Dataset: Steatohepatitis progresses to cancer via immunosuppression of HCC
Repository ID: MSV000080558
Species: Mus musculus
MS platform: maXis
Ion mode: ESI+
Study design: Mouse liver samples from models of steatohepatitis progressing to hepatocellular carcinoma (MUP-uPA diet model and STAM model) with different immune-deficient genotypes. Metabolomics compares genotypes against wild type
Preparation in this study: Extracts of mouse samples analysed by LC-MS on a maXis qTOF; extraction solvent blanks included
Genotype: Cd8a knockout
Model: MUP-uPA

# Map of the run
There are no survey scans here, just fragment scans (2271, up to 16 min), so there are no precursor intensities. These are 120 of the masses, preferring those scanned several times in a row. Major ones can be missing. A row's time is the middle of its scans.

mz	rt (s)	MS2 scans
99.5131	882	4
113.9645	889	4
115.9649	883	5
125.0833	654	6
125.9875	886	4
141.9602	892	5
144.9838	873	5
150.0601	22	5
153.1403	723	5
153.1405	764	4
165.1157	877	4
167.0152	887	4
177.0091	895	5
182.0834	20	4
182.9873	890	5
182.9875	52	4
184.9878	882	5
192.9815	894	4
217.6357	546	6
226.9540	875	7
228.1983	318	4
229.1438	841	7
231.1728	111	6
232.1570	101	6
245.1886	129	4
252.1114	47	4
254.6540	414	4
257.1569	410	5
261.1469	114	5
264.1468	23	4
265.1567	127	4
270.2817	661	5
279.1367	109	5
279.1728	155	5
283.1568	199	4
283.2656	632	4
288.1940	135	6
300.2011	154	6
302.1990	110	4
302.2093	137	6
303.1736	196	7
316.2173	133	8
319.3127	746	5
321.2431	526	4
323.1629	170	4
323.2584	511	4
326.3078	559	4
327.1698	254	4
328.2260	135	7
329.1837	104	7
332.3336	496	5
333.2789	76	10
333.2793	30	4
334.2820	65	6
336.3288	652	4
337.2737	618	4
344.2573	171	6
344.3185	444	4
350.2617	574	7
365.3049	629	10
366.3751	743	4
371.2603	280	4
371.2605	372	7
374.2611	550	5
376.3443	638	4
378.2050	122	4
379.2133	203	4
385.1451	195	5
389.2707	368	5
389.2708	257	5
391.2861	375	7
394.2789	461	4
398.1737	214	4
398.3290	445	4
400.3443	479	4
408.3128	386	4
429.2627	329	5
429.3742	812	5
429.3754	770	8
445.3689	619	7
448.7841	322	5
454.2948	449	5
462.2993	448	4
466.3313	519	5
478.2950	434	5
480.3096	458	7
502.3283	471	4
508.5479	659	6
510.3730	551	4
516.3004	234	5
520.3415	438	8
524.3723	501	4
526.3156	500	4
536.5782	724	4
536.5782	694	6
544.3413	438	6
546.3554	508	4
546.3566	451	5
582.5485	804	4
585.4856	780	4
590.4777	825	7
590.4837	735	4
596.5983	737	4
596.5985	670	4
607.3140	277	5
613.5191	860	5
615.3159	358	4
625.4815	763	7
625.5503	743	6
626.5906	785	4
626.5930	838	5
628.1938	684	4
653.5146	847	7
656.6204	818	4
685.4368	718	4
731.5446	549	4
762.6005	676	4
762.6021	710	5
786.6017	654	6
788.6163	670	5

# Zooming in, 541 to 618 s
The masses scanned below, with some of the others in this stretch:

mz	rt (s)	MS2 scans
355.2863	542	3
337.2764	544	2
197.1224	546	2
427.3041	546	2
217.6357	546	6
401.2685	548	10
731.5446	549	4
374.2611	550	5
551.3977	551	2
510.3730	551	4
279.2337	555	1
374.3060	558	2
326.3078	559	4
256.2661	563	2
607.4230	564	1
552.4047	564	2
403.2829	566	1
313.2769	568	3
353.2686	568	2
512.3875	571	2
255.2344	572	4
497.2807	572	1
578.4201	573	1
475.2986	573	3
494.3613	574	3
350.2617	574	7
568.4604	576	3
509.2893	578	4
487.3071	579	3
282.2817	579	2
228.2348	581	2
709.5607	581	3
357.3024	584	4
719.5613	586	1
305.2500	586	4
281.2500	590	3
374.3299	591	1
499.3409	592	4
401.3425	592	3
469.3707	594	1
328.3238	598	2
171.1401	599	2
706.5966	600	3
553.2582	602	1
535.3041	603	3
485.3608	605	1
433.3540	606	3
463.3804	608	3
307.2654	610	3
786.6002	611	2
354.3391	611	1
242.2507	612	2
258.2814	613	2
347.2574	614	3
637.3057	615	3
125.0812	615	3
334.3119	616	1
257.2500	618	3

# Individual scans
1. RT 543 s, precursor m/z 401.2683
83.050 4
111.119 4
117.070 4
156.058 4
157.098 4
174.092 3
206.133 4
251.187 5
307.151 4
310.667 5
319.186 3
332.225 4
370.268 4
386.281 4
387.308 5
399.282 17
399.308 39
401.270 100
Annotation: Tentative composition C23H38NaO4+. This scan alone may not settle the call.

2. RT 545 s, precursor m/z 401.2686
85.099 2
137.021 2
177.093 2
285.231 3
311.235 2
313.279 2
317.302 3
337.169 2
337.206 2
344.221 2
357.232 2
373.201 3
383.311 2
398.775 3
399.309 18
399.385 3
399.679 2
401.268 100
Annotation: Tentative composition C23H38NaO4+. This scan alone may not settle the call.

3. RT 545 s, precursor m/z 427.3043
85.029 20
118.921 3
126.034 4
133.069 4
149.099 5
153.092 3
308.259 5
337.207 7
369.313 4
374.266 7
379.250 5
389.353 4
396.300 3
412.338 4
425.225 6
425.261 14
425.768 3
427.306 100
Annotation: Fragments with one fitting formula: 85.029 C4H5O2+.

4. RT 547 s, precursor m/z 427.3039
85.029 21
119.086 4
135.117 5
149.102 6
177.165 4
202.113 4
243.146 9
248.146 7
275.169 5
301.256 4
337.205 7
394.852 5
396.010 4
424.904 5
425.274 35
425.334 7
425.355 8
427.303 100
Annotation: Fragments with one fitting formula: 119.086 C9H11+, 85.029 C4H5O2+.

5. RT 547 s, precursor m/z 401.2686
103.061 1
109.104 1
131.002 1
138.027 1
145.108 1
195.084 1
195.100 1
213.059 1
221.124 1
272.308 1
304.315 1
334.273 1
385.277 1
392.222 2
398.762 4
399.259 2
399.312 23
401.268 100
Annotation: Tentative composition C23H38NaO4+. This scan alone may not settle the call.

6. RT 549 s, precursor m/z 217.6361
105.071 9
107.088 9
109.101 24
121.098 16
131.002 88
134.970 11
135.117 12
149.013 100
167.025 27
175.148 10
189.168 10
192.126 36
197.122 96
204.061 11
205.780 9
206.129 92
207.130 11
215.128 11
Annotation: Not annotated.

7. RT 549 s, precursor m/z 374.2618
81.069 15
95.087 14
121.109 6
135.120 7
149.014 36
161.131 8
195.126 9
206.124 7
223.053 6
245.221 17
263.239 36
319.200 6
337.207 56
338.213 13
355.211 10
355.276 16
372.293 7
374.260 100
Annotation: Fragments with one fitting formula: 95.087 C7H11+.

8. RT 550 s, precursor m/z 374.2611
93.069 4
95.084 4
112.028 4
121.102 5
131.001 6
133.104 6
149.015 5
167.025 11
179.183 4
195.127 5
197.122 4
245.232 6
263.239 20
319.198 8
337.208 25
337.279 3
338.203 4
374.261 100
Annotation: Fragments with one fitting formula: 121.102 C9H13+.

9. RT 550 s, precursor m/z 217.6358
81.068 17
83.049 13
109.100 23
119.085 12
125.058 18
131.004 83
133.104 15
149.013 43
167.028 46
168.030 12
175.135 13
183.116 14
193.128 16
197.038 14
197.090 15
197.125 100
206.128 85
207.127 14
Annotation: Unknown.

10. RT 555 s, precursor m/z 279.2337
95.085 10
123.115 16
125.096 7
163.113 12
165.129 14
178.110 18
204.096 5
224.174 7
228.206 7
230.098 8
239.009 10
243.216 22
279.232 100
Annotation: Ion formula C18H31O2+; adduct and structure open. This scan alone may not settle the call.

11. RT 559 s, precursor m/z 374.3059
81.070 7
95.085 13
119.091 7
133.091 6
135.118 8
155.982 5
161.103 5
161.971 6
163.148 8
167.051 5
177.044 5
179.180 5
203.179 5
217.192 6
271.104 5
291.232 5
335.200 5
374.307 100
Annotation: Tentative composition C24H40NO2+.

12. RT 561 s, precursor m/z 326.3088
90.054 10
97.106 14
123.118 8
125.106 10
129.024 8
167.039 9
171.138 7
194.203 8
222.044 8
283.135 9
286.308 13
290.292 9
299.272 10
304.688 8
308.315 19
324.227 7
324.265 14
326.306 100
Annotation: Ion formula C20H40NO2+; adduct and structure open. This scan alone may not settle the call.

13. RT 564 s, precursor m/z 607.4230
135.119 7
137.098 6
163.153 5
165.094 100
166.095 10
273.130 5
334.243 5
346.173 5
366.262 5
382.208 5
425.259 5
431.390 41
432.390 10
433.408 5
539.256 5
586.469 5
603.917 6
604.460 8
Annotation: Ion formula C35H59O8+; adduct and structure open. Much of the strong signal is not assigned to this ion.

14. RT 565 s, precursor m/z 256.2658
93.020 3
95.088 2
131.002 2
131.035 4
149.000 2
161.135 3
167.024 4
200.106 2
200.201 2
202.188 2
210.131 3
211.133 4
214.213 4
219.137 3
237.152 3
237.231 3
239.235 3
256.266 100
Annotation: Tentative composition C16H34NO+. This scan alone may not settle the call.

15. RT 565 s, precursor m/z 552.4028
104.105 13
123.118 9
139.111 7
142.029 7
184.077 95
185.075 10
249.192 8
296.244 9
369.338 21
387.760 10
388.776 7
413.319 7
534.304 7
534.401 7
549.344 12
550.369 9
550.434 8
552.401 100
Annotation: Ion C28H59NO7P+, likely [M+H]+ of C28H58NO7P; structure open. Confidence 0.81. Likely class: Glycerophospholipids.
Peak assignments:
- 104.105 C5H14NO+
- 123.118 C9H15+
- 139.111 C9H15O+
- 184.077 C12H10NO+
- 369.338 C23H45O3+
- 552.401 precursor

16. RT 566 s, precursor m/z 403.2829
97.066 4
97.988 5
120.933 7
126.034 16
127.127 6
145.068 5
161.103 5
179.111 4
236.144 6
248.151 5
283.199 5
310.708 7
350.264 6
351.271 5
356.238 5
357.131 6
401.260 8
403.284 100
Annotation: Ion formula C23H40NaO4+; adduct and structure open. Another ion of the same compound would help confirm this.

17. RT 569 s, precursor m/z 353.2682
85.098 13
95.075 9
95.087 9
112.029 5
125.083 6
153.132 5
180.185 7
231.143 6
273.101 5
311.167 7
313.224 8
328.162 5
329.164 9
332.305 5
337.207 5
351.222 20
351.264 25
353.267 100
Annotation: Tentative composition C21H37O4+. This scan alone may not settle the call.

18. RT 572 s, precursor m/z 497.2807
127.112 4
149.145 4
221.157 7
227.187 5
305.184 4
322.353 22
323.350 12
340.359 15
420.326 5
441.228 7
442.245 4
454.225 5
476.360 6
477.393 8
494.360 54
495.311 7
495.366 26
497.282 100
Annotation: Ion formula C28H43NaO4P+; adduct and structure open. Another ion of the same compound would help confirm this. Much of the strong signal is not assigned to this ion.

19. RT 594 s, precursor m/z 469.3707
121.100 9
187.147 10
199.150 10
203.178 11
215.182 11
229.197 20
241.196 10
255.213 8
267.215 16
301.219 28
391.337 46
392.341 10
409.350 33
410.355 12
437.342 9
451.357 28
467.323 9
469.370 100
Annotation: Tentative composition C31H49O3+. Confidence 0.65.
Peak assignments:
- 121.100 C9H13+
- 187.147 C14H19+
- 203.178 C15H23+
- 241.196 C18H25+
- 255.213 C19H27+
- 301.219 C20H29O2+
- 391.337 C29H43+ (loss of C2H6O3)
- 409.350 C29H45O+ (loss of C2H4O2)
- 437.342 C30H45O2+ (loss of CH4O)
- 451.357 C31H47O2+ (loss of H2O)
- 469.370 precursor

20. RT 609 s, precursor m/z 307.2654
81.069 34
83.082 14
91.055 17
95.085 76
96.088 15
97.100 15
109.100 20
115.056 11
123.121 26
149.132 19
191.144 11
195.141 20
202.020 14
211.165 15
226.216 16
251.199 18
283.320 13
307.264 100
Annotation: Ion formula C20H35O2+; adduct and structure open.

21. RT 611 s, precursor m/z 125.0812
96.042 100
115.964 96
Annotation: Likely inorganic or metal-containing ion. This scan alone may not settle the call. Confidence 0.55.

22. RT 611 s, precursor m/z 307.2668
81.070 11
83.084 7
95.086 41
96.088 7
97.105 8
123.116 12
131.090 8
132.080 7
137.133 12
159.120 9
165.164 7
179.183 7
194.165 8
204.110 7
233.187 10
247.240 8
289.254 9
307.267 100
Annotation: Precursor loses H2O to 289.254. Fragments with one fitting formula: 165.164 C12H21+, 137.133 C10H17+, 95.086 C7H11+, 83.084 C6H11+, 81.070 C6H9+.

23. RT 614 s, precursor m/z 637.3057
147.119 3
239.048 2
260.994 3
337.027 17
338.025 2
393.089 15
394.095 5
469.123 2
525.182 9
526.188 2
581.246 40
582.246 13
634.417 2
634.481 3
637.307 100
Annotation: Tentative composition C33H51O8P2+. Confidence 0.58.
Peak assignments:
- 393.089 C15H23O8P2+
- 525.182 C25H35O8P2+
- 581.246 C29H43O8P2+ (loss of C4H8)
- 637.307 precursor

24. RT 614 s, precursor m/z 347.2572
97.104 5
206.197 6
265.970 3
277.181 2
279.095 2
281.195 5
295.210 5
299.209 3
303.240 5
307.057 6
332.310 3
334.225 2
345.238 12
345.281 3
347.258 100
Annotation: Tentative composition C20H36NaO3+. This scan alone may not settle the call.

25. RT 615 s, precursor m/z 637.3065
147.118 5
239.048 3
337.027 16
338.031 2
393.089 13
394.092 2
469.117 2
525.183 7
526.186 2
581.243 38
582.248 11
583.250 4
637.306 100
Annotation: Tentative composition C33H51O8P2+. Confidence 0.58.
Peak assignments:
- 147.118 C11H15+
- 393.089 C15H23O8P2+
- 469.117 C21H27O8P2+
- 525.183 C25H35O8P2+
- 581.243 C29H43O8P2+ (loss of C4H8)
- 637.306 precursor

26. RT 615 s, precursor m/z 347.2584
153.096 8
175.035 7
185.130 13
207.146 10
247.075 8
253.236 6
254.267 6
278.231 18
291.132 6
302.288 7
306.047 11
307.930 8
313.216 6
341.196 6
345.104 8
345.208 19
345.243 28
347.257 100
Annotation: Tentative composition C20H36NaO3+. This scan alone may not settle the call.

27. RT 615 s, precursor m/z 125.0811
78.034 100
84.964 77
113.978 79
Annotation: Tentative composition C5H9N4+. This scan alone may not settle the call.

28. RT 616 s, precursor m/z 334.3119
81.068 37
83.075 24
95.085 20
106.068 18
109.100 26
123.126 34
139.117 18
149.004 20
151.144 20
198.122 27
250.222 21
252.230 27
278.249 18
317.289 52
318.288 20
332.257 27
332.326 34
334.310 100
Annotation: Precursor loses C4H8 to 278.249.

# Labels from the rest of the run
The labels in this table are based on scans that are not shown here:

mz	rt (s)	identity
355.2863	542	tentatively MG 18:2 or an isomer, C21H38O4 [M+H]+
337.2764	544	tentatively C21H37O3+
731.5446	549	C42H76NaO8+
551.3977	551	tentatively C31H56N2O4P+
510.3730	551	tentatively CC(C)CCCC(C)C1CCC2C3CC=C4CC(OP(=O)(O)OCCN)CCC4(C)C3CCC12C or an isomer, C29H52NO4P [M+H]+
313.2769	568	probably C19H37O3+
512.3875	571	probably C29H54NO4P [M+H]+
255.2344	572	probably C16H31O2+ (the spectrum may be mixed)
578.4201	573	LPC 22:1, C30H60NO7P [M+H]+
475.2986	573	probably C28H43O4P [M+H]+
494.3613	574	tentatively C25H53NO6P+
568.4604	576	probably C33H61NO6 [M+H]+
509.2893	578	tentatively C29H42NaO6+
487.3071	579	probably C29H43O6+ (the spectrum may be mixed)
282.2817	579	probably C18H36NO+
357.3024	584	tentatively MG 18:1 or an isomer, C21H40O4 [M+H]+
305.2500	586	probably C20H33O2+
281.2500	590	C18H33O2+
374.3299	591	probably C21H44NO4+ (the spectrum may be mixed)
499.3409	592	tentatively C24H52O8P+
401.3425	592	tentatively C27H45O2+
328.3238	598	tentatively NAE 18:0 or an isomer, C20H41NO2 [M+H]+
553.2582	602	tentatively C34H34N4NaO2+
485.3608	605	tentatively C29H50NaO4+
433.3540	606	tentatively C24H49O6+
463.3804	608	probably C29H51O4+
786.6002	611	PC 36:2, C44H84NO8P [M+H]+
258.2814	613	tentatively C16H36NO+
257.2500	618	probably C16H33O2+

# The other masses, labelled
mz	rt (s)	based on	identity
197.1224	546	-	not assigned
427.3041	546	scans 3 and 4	not assigned
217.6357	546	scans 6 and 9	not assigned
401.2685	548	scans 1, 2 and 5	tentatively C23H38NaO4+
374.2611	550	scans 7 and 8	not assigned
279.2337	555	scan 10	probably C18H31O2+
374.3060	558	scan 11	tentatively C24H40NO2+
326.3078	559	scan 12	probably C20H40NO2+
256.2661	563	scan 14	tentatively C16H34NO+
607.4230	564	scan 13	probably C35H59O8+ (the spectrum may be mixed)
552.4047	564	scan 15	probably C28H58NO7P [M+H]+
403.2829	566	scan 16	probably C23H40NaO4+
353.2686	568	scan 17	tentatively C21H37O4+
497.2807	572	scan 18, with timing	probably [M+Na]+ of the molecule that gives 475.2986 (C28H43O4P)
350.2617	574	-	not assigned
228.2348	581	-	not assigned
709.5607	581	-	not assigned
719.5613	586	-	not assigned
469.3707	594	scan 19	tentatively C31H49O3+
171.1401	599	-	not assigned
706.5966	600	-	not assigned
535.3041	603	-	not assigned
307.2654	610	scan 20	probably C20H35O2+
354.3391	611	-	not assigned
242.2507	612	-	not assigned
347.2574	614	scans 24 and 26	tentatively C20H36NaO3+
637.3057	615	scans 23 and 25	tentatively C33H51O8P2+
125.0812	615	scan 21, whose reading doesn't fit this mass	not assigned
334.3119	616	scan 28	not assigned

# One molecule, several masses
- At 573 s, 2 masses probably come from one molecule, C28H43O4P: 475.2986 [M+H]+ and 497.2807 [M+Na]+.